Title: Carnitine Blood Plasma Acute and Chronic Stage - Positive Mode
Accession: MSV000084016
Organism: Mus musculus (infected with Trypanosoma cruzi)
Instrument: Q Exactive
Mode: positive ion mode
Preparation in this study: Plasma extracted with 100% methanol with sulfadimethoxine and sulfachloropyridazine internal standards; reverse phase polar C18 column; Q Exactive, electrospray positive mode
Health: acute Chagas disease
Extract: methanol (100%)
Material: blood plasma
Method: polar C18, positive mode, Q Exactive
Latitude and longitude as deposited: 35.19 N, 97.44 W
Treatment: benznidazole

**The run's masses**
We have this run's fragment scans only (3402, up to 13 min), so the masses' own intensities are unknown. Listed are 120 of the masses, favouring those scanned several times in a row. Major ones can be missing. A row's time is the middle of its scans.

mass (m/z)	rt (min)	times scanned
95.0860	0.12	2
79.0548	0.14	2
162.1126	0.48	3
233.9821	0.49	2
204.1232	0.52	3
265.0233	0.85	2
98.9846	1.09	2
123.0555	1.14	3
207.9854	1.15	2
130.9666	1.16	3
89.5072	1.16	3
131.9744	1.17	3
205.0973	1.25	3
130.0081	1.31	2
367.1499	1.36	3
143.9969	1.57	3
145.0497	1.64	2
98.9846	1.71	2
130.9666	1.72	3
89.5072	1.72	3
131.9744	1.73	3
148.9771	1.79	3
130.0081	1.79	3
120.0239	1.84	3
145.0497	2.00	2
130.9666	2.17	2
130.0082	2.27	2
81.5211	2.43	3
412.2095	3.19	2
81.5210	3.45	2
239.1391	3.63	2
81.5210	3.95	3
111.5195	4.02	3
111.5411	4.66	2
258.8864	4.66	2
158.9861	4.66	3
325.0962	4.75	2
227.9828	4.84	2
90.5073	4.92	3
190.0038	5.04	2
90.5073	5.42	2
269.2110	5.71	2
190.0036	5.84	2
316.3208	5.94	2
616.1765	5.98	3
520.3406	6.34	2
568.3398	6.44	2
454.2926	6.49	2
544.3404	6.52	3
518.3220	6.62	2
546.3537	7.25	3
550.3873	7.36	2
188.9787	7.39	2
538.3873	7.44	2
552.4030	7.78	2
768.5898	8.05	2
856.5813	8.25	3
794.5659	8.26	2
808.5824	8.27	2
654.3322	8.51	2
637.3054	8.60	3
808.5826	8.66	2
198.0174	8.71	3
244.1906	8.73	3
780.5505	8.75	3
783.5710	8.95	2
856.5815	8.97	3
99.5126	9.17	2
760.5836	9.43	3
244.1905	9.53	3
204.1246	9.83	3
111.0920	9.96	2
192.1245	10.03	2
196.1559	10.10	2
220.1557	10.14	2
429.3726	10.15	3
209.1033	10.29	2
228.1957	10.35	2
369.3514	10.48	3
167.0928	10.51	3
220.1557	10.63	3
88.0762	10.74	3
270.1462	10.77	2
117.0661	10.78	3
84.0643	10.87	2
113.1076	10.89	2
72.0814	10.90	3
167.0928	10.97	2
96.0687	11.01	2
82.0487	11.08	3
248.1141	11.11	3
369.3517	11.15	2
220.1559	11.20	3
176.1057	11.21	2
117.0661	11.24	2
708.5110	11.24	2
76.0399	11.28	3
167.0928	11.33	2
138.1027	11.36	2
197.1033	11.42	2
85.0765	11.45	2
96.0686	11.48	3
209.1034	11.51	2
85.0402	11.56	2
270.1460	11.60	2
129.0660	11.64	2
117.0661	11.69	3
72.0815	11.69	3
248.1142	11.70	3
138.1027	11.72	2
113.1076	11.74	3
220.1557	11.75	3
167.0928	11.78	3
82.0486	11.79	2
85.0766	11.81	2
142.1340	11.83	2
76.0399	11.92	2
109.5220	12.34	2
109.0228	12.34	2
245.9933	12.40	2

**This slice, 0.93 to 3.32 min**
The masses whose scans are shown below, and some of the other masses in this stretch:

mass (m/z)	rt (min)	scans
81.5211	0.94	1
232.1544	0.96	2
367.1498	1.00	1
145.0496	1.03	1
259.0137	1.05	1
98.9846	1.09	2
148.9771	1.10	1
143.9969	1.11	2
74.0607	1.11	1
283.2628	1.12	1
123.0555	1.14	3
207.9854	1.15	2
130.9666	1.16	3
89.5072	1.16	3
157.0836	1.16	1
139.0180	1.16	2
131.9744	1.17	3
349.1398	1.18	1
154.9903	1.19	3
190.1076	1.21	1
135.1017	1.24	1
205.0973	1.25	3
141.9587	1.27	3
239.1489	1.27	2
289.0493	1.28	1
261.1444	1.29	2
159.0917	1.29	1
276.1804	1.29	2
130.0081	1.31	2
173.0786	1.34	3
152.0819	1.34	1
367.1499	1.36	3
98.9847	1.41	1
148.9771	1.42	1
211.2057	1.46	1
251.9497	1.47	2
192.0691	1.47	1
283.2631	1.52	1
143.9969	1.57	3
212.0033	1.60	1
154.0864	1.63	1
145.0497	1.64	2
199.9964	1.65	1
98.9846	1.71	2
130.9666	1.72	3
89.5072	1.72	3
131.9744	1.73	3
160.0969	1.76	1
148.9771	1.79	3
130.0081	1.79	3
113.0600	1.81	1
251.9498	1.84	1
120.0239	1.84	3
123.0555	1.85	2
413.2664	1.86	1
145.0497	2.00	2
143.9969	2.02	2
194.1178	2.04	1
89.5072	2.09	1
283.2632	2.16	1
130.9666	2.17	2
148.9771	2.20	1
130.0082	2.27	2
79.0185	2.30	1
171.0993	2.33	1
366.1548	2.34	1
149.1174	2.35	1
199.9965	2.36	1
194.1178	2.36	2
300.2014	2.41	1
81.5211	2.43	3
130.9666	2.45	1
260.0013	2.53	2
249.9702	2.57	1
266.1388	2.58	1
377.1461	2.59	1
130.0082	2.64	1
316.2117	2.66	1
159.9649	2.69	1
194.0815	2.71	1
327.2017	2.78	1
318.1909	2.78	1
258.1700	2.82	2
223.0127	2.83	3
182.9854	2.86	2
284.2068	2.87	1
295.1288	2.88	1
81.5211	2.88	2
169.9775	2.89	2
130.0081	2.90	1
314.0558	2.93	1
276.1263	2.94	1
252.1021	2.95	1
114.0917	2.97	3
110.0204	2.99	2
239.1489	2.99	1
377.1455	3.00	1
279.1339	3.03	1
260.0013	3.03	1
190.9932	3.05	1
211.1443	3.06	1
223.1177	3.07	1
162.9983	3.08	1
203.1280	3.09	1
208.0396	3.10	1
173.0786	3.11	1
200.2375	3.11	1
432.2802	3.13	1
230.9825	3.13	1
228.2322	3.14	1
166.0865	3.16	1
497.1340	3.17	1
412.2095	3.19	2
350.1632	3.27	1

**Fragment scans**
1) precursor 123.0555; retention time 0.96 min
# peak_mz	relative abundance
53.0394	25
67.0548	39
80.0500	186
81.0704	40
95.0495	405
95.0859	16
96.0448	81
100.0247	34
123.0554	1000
The ion is C6H7N2O+.

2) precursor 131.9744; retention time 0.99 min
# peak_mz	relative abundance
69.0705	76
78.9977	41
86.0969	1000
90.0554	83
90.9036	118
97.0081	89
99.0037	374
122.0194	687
No formula scored well. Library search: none.

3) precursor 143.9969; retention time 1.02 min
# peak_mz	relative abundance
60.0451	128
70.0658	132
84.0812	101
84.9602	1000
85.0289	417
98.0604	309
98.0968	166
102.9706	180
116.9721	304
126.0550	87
Likely calcium adduct ion: CaC4H5N2Na+. A better scan would help confirm this. (p = 0.78)

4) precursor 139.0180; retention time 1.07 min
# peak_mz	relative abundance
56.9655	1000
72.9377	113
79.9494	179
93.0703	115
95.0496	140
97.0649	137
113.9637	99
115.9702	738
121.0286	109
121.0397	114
No formula scored well. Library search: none.

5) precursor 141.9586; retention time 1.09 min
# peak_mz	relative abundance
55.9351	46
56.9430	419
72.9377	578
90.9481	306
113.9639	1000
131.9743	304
Likely inorganic or metal-containing ion. (p = 0.80)

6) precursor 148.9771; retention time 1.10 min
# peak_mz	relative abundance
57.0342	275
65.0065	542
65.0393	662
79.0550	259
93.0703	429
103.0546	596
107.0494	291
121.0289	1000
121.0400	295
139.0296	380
No formula scored well. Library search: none.

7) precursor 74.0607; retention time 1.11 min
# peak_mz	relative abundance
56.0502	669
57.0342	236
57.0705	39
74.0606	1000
Best ion formula, uncertain: C3H8NO+. (p = 0.89).
Candidates for C3H7NO [M+H]+, with the chance of each: 15% 2-aminoprop-2-en-1-ol, C=C(N)CO | 11% N-Methylacetamide, CNC(C)=O | 9% Propanamide, CCC(N)=O | 8% 3-aminoprop-2-en-1-ol, NC=CCO | 7% Aminoacetone, CC(=O)CN | 50% something else
Assigned peaks: 56.0502: C3H6N+ | 57.0342: C3H5O+ | 74.0606: precursor

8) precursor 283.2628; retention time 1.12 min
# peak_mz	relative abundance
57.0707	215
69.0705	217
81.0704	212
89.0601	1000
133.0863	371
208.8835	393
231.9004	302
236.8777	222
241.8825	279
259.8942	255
Tentatively the lipid FA 18:1 (C18H34O2, [M+H]+).

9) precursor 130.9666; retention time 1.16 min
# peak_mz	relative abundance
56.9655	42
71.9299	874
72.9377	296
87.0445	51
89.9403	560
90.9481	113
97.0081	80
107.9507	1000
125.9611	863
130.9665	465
Likely inorganic or metal-containing ion. (p = 0.80)

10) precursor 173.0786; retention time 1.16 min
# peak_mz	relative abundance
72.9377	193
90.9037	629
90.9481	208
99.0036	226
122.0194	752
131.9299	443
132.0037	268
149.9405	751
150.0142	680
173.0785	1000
Best ion formula, uncertain: C6H14NaO4+. A better scan would help confirm this. Some main peaks are unassigned, so the spectrum may be mixed.

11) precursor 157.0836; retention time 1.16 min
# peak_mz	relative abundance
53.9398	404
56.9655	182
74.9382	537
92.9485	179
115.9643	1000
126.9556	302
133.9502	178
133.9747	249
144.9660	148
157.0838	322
The ion is C6H14NaO3+. Another ion of the same compound would help confirm this. Some main peaks are unassigned, so the spectrum may be mixed.

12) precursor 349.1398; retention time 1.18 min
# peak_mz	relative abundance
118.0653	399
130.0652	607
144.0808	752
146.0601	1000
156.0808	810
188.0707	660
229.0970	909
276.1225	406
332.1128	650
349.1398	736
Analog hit: 1-beta-D-Glucopyranosyl-L-tryptophan | NC(Cc1cn(C2OC(CO)C(O)C(O)C2O)c2ccccc12)C(=O)O | [M+H]+ | delta -18.0106 | -H2O. That gives C17H21N2O6+. Likely change: water lost: an anhydro form, or an in-source dehydration ion of the same compound. The formula is firmer than the structure.
Assigned peaks: 118.0653: C8H8N+ | 130.0652: C9H8N+ | 144.0808: C10H10N+ | 146.0601: C9H8NO+ | 156.0808: C11H10N+ | 188.0707: C11H10NO2+ | 229.0970: C13H13N2O2+ | 276.1225: C15H18NO4+ | 332.1128: C17H18NO6+ | 349.1398: precursor

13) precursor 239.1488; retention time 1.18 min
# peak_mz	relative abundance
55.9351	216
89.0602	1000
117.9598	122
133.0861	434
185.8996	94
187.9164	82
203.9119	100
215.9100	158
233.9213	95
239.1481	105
Likely pentaethylene glycol, OCCOCCOCCOCCOCCO (C10H22O6, [M+H]+). (p = 0.81). Likely class: Organooxygen compounds.
Candidates for C10H22O6 [M+H]+, with the chance of each: 81% pentaethylene glycol, OCCOCCOCCOCCOCCO | 19% something else
Assigned peaks: 89.0602: C4H9O2+ from *CCOCCO | 133.0861: C6H13O3+ from *CCOCCOCCO | 239.1481: precursor

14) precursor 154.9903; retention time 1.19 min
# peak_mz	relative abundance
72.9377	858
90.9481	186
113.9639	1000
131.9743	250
Likely inorganic or metal-containing ion. (p = 0.80)

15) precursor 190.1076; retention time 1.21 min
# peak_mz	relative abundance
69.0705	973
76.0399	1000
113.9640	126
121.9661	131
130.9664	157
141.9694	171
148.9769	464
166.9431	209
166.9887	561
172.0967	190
Best ion formula, uncertain: C8H16NO4+. This spectrum alone may not be enough to confirm it. Some main peaks are unassigned, so the spectrum may be mixed.

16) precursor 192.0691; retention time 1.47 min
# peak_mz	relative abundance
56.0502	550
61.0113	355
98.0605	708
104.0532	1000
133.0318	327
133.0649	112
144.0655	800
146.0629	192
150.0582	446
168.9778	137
N-acetyl-dl-methionine, C7H13NO3S, [M+H]+, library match (level 2). SMILES CSCCC(NC(C)=O)C(=O)O The isomer CCCC(=O)NC(CS)C(=O)O fits about as well. Class: Organic acids and derivatives / Carboxylic acids and derivatives.
Assigned peaks: 56.0502: C3H6N+ | 61.0113: C2H5S+ | 98.0605: C5H8NO+ | 104.0532: C4H10NS+ | 133.0318: C5H9O2S+ | 144.0655: C6H10NO3+ | 146.0629: C6H12NOS+ | 150.0582: C5H12NO2S+

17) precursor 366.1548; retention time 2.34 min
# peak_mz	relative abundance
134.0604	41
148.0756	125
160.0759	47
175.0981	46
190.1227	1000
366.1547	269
C18H24NO7+; most likely C18H23NO7 as [M+H]+. No structure assigned. (p = 0.92).
Assigned peaks: 134.0604: C8H8NO+ | 148.0756: C9H10NO+ | 160.0759: C10H10NO+ | 190.1227: C12H16NO+ | 366.1547: precursor

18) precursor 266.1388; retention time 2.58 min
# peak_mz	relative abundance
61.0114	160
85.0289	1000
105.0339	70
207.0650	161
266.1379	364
The ion is C14H20NO4+. (p = 1.00).
Assigned peaks: 85.0289: C4H5O2+ | 105.0339: C7H5O+ | 207.0650: C11H11O4+ | 266.1379: precursor

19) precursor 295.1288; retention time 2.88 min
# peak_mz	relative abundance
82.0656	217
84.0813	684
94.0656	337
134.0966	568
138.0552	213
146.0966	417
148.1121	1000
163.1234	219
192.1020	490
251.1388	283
Best ion formula, uncertain: C14H19N2O5+. (p = 0.69). Likely class: Carboxylic acids and derivatives.
Assigned peaks: 82.0656: C5H8N+ | 84.0813: C5H10N+ | 94.0656: C6H8N+ | 134.0966: C9H12N+ | 138.0552: C7H8NO2+ | 146.0966: C10H12N+ | 148.1121: C10H14N+ | 163.1234: C10H15N2+ | 192.1020: C11H14NO2+ | 251.1388: C13H19N2O3+

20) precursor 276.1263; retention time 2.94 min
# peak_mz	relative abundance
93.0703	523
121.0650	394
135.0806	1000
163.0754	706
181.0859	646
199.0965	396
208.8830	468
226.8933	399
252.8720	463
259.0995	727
C12H22NO4S+; most likely C12H18O4S as [M+NH4]+. No structure assigned. (p = 0.84).
Assigned peaks: 93.0703: C7H9+ | 121.0650: C8H9O+ | 135.0806: C9H11O+ | 163.0754: C10H11O2+ | 181.0859: C10H13O3+ | 199.0965: C10H15O4+ | 259.0995: C12H19O4S+

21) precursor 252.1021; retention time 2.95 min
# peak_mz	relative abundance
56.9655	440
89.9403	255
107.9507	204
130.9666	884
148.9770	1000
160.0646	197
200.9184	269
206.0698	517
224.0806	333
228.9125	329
Best ion formula, uncertain: C16H14NO2+. This spectrum alone may not be enough to confirm it. Some main peaks are unassigned, so the spectrum may be mixed.

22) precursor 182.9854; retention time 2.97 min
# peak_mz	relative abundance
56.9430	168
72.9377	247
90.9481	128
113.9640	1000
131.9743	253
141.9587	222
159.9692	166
Likely inorganic or metal-containing ion. (p = 0.80)

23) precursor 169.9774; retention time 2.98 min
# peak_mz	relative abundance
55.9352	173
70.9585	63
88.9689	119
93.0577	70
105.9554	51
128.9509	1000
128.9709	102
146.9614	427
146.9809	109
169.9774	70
Likely inorganic or metal-containing ion. (p = 0.80)

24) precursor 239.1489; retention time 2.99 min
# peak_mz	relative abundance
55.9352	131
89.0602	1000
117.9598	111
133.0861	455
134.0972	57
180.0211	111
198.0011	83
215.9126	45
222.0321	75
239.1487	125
Likely pentaethylene glycol, OCCOCCOCCOCCOCCO (C10H22O6, [M+H]+). (p = 0.81). Likely class: Organooxygen compounds.
Candidates for C10H22O6 [M+H]+, with the chance of each: 81% pentaethylene glycol, OCCOCCOCCOCCOCCO | 19% something else
Assigned peaks: 89.0602: C4H9O2+ from *CCOCCO | 133.0861: C6H13O3+ from *CCOCCOCCO | 239.1487: precursor

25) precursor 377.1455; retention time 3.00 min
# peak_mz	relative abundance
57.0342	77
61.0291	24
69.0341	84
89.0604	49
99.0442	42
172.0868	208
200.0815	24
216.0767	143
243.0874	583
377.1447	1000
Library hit: Riboflavin; C17H20N4O6; [M+H]+; Cc1cc2nc3c(=O)[nH]c(=O)nc-3n(CC(O)C(O)C(O)CO)c2cc1C. Class: Pteridines and derivatives.
Assigned peaks: 57.0342: C3H5O+ | 61.0291: C2H5O2+ | 69.0341: C4H5O+ | 99.0442: C5H7O2+ | 172.0868: C10H10N3+ | 216.0767: C11H10N3O2+ | 377.1447: precursor

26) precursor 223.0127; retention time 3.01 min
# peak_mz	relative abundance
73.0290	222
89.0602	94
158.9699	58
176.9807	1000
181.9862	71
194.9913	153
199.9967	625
Small ions: 73.0290 C3H5O2+. No formula scored well. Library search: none.

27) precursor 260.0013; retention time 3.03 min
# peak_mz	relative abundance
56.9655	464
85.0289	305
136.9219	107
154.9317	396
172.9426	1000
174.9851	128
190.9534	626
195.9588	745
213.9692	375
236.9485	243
Likely inorganic or metal-containing ion. (p = 0.80)

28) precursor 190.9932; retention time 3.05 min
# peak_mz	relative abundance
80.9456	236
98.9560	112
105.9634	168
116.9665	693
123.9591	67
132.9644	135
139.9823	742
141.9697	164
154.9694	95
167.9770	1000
Likely inorganic or metal-containing ion. (p = 0.80)

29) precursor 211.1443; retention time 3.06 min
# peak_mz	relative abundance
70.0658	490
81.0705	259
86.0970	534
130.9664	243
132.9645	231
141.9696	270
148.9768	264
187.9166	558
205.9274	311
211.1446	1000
Best ion formula, uncertain: C11H19N2O2+. (p = 0.70).
Assigned peaks: 70.0658: C4H8N+ | 81.0705: C6H9+ | 86.0970: C5H12N+ | 211.1446: precursor

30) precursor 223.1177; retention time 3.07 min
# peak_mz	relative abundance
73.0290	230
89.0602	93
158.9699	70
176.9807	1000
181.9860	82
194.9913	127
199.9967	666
The ion is C9H19O6+. Some main peaks are unassigned, so the spectrum may be mixed.

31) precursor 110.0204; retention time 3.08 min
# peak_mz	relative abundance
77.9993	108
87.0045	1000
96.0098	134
Likely inorganic or metal-containing ion. A better scan would help confirm this. (p = 0.90)

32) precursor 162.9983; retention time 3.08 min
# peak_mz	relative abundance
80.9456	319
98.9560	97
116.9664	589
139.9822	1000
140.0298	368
Likely inorganic or metal-containing ion. (p = 0.80)

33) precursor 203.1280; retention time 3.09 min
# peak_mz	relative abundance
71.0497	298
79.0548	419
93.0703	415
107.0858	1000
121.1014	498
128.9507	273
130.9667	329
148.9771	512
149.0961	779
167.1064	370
C10H19O4+; most likely C10H18O4 as [M+H]+. No structure assigned. (p = 0.89).
Assigned peaks: 71.0497: C4H7O+ | 79.0548: C6H7+ | 93.0703: C7H9+ | 107.0858: C8H11+ | 121.1014: C9H13+ | 149.0961: C10H13O+ | 167.1064: C10H15O2+

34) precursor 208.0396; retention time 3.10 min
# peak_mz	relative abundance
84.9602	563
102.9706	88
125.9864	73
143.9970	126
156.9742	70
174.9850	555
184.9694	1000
Likely inorganic or metal-containing ion. (p = 0.80)

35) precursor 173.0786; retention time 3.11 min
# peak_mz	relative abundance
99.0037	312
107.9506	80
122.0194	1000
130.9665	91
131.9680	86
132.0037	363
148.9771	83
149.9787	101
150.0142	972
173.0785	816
The ion is C6H14NaO4+. Another ion of the same compound would help confirm this. Some main peaks are unassigned, so the spectrum may be mixed.

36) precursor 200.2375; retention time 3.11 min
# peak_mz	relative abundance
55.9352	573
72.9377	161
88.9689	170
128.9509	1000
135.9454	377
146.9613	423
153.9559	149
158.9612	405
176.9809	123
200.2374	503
Best ion formula, uncertain: C13H30N+. This spectrum alone may not be enough to confirm it. Some main peaks are unassigned, so the spectrum may be mixed.

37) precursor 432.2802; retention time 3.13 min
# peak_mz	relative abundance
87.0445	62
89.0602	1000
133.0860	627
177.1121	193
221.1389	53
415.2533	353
Likely Nonaethylene glycol, OCCOCCOCCOCCOCCOCCOCCOCCOCCO (C18H38O10, [M+NH4]+). (p = 0.88). Likely class: Organooxygen compounds.
Candidates for C18H38O10 [M+NH4]+, with the chance of each: 88% Nonaethylene glycol, OCCOCCOCCOCCOCCOCCOCCOCCOCCO | 12% something else
Assigned peaks: 87.0445: C4H7O2+ | 89.0602: C4H9O2+ from *CCOCCO | 133.0860: C6H13O3+ from *CCOCCOCCO | 177.1121: C8H17O4+ from *CCOCCOCCOCCO | 221.1389: C10H21O5+ from *CCOCCOCCOCCOCCO | 415.2533: C18H39O10+

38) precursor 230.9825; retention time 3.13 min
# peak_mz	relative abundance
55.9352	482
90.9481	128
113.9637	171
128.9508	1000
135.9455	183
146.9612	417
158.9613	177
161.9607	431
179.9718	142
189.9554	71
Likely inorganic or metal-containing ion. (p = 0.80)

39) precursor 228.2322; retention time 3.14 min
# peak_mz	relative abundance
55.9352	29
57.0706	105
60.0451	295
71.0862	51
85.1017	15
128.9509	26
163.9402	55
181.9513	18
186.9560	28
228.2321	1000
C14H30NO+; most likely C14H29NO as [M+H]+. No structure assigned. A better scan would help confirm this. (p = 0.89).
Candidates for C14H29NO [M+H]+, with the chance of each: 43% N-dodecylacetamide, CCCCCCCCCCCCNC(C)=O | 57% something else
Assigned peaks: 57.0706: C4H9+ | 60.0451: C2H6NO+ | 71.0862: C5H11+ | 85.1017: C6H13+ | 228.2321: precursor

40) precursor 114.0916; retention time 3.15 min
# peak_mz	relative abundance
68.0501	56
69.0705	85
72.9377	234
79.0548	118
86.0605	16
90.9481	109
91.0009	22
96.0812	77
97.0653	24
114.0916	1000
C6H12NO+; most likely C6H11NO as [M+H]+. No structure assigned. (p = 0.72).
Candidates for C6H11NO [M+H]+, with the chance of each: 42% Caprolactam, OC1=NCCCCC1 | 3% cyclopentanecarboxamide, NC(=O)C1CCCC1 | 3% 2-hydroxyhexanenitrile, CCCCC(O)C#N | 52% something else
Assigned peaks: 68.0501: C4H6N+ | 69.0705: C5H9+ | 79.0548: C6H7+ | 86.0605: C4H8NO+ | 96.0812: C6H10N+ | 97.0653: C6H9O+ | 114.0916: precursor

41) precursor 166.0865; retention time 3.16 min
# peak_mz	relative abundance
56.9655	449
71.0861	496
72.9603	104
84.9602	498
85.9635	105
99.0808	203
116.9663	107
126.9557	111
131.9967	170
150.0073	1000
Best ion formula, uncertain: C9H12NO2+. A better scan would help confirm this. Some main peaks are unassigned, so the spectrum may be mixed.

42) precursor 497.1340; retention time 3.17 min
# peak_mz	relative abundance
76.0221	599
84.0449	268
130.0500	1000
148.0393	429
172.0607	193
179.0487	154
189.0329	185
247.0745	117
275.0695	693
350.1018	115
C20H25N4O9S+; most likely C20H24N4O9S as [M+H]+. No structure assigned. (p = 0.81). Likely class: Carboxylic acids and derivatives.
Assigned peaks: 76.0221: C2H6NS+ | 84.0449: C4H6NO+ | 130.0500: C5H8NO3+ | 148.0393: C8H6NO2+ | 172.0607: C7H10NO4+ | 189.0329: C6H9N2O3S+ | 275.0695: C10H15N2O5S+ | 350.1018: C12H20N3O7S+

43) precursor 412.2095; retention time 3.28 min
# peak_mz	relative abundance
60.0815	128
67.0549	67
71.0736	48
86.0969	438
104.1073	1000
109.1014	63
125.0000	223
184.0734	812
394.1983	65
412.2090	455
Tentatively the lipid LPC 9:1;O (C17H34NO8P, [M+H]+). (p = 0.76).
Assigned peaks: 60.0815: C3H10N+ | 67.0549: C5H7+ | 86.0969: C5H12N+ | 104.1073: C5H14NO+ | 109.1014: C8H13+ | 125.0000: C2H6O4P+ | 184.0734: C5H15NO4P+ | 394.1983: C17H33NO7P+ | 412.2090: precursor

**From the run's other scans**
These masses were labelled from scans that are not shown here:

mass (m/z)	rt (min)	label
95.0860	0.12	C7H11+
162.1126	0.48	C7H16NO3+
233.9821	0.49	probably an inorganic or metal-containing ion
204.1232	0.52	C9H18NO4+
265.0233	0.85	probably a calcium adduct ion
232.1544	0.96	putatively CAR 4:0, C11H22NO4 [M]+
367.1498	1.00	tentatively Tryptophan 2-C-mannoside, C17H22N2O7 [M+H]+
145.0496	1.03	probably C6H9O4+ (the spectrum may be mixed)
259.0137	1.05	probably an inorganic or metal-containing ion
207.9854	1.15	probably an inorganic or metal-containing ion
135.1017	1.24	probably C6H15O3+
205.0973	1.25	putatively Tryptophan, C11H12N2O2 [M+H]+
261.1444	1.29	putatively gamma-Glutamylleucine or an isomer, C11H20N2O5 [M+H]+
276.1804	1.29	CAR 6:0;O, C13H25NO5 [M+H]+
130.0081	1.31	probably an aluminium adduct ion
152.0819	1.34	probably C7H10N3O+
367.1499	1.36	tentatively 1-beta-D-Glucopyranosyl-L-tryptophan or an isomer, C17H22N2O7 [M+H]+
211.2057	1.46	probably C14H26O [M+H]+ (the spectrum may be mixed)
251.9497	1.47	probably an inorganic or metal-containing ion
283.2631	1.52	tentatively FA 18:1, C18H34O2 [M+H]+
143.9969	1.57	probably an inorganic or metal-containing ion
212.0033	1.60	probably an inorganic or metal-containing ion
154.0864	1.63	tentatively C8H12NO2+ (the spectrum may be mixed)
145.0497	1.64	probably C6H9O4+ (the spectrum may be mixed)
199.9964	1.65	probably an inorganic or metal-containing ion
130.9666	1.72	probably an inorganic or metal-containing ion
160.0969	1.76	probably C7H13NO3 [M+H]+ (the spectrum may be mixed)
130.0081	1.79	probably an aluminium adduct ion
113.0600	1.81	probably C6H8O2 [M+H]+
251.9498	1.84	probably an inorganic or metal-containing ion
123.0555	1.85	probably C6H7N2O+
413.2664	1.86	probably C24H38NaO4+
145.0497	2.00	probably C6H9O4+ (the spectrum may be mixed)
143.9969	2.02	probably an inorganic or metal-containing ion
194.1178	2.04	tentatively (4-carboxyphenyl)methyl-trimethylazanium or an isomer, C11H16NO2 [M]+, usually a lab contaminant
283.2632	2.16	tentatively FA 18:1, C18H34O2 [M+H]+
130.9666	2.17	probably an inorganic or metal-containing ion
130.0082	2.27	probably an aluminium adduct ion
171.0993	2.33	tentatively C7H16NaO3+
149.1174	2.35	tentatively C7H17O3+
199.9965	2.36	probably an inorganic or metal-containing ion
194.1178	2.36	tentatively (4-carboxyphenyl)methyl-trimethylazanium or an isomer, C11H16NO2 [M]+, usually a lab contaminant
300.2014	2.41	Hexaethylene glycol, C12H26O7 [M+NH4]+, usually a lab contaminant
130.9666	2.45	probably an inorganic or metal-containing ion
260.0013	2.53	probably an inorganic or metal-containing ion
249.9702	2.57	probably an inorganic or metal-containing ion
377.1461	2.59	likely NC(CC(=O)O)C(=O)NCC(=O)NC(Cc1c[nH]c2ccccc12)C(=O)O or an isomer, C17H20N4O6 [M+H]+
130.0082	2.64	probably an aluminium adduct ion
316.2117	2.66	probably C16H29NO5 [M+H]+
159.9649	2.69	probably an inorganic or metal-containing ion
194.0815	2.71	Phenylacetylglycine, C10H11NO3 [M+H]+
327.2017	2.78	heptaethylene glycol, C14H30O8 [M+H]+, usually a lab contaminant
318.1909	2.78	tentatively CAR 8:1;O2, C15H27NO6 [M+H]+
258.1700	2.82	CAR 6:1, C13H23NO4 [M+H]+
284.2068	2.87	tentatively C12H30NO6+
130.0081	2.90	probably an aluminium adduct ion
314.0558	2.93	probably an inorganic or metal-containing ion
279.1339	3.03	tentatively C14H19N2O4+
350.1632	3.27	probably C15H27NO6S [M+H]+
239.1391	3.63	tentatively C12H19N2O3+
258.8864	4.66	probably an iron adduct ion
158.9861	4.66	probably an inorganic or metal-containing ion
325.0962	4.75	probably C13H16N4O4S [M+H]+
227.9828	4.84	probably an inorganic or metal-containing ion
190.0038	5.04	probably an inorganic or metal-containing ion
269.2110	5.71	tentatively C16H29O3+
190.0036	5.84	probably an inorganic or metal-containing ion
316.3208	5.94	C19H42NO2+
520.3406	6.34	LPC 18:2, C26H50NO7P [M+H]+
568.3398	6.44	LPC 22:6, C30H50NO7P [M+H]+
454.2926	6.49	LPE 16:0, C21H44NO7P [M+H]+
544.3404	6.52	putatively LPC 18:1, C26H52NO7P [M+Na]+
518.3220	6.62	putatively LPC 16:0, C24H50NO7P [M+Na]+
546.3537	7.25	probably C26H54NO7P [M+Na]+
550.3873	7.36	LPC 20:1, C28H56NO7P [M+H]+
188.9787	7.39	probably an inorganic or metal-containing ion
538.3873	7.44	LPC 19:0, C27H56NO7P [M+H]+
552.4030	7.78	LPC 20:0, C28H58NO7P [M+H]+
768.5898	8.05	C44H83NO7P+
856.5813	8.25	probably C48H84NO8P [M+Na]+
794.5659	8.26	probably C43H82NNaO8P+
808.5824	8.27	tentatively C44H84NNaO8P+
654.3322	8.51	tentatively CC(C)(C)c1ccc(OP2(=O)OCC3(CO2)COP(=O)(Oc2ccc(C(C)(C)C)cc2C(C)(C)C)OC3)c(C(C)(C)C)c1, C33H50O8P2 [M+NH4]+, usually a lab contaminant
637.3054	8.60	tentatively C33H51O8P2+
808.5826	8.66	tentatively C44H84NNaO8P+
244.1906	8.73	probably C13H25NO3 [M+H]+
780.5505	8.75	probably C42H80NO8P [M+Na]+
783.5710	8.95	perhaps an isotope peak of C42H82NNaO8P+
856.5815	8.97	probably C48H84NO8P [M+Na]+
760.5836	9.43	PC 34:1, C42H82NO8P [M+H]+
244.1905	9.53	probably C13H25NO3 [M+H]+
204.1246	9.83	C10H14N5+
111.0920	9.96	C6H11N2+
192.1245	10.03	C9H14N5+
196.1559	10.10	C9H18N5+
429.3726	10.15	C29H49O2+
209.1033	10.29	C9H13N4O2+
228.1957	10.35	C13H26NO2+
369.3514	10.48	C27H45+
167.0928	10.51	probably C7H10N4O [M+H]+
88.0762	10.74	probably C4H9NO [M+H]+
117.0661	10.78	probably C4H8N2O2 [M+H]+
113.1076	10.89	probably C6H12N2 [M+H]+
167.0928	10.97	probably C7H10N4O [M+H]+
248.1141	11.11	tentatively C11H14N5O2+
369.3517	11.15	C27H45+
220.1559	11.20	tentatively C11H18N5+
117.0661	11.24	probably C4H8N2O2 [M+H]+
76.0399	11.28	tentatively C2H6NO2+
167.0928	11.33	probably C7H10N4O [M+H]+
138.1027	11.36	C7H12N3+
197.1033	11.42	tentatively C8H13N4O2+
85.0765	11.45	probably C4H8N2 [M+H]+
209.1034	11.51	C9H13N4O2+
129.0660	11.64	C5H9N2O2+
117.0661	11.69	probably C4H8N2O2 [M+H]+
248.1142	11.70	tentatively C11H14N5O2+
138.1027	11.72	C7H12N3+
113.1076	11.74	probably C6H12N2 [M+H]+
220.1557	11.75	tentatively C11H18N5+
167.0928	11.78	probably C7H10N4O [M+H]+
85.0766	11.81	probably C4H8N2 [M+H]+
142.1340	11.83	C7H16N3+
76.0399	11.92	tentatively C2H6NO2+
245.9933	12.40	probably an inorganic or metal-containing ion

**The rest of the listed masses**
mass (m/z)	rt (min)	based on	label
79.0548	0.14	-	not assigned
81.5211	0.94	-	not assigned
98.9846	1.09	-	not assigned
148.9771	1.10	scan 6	not assigned
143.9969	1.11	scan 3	probably a calcium adduct ion
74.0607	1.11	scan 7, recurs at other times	tentatively C3H8NO+ (perhaps background, or a peak's tail)
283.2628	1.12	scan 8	tentatively FA 18:1, C18H34O2 [M+H]+
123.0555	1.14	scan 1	probably C6H7N2O+
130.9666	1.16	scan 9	probably an inorganic or metal-containing ion
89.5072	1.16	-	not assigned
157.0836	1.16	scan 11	probably C6H14NaO3+ (the spectrum may be mixed)
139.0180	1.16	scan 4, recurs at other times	not assigned (perhaps background, or a peak's tail)
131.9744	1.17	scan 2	not assigned
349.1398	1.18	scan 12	C17H21N2O6+
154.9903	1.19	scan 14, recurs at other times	probably an inorganic or metal-containing ion (perhaps background, or a peak's tail)
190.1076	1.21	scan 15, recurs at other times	tentatively C8H16NO4+ (the spectrum may be mixed) (perhaps background, or a peak's tail)
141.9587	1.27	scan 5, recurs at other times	probably an inorganic or metal-containing ion (perhaps background, or a peak's tail)
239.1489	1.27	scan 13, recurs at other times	likely pentaethylene glycol, C10H22O6 [M+H]+, usually a lab contaminant (perhaps background, or a peak's tail)
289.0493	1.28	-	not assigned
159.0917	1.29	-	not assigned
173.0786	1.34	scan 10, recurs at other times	tentatively C6H14NaO4+ (the spectrum may be mixed) (perhaps background, or a peak's tail)
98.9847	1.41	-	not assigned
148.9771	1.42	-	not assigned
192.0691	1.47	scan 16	putatively N-acetyl-dl-methionine or an isomer, C7H13NO3S [M+H]+
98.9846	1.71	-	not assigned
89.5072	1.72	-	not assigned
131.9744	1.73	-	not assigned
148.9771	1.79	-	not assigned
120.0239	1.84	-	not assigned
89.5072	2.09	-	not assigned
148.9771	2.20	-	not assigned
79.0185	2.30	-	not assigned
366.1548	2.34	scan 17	probably C18H23NO7 [M+H]+
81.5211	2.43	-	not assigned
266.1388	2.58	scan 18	C14H20NO4+
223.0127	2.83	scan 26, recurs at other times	not assigned (perhaps background, or a peak's tail)
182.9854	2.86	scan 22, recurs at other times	probably an inorganic or metal-containing ion (perhaps background, or a peak's tail)
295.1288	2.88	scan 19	tentatively C14H19N2O5+
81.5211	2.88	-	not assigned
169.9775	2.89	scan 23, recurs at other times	probably an inorganic or metal-containing ion (perhaps background, or a peak's tail)
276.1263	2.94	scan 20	probably C12H18O4S [M+NH4]+
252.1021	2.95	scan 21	tentatively C16H14NO2+ (the spectrum may be mixed)
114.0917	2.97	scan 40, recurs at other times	probably C6H11NO [M+H]+ (perhaps background, or a peak's tail)
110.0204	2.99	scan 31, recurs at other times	probably an inorganic or metal-containing ion (perhaps background, or a peak's tail)
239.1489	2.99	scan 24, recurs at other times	likely pentaethylene glycol, C10H22O6 [M+H]+, usually a lab contaminant (perhaps background, or a peak's tail)
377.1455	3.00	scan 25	putatively Riboflavin, C17H20N4O6 [M+H]+
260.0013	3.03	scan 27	probably an inorganic or metal-containing ion
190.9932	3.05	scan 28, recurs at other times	probably an inorganic or metal-containing ion (perhaps background, or a peak's tail)
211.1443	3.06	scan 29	tentatively C11H19N2O2+
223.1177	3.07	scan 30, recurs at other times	probably C9H19O6+ (the spectrum may be mixed) (perhaps background, or a peak's tail)
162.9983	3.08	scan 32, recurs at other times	probably an inorganic or metal-containing ion (perhaps background, or a peak's tail)
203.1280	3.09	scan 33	probably C10H18O4 [M+H]+
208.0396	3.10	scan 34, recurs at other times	probably an inorganic or metal-containing ion (perhaps background, or a peak's tail)
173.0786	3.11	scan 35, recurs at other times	probably C6H14NaO4+ (the spectrum may be mixed) (perhaps background, or a peak's tail)
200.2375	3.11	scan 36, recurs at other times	tentatively C13H30N+ (the spectrum may be mixed) (perhaps background, or a peak's tail)
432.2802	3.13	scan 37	likely Nonaethylene glycol, C18H38O10 [M+NH4]+, usually a lab contaminant
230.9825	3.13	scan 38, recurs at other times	probably an inorganic or metal-containing ion (perhaps background, or a peak's tail)
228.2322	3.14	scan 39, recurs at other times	probably C14H29NO [M+H]+ (perhaps background, or a peak's tail)
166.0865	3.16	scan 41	tentatively C9H12NO2+ (the spectrum may be mixed)
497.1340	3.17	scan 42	probably C20H24N4O9S [M+H]+
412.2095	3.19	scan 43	tentatively LPC 9:1;O, C17H34NO8P [M+H]+
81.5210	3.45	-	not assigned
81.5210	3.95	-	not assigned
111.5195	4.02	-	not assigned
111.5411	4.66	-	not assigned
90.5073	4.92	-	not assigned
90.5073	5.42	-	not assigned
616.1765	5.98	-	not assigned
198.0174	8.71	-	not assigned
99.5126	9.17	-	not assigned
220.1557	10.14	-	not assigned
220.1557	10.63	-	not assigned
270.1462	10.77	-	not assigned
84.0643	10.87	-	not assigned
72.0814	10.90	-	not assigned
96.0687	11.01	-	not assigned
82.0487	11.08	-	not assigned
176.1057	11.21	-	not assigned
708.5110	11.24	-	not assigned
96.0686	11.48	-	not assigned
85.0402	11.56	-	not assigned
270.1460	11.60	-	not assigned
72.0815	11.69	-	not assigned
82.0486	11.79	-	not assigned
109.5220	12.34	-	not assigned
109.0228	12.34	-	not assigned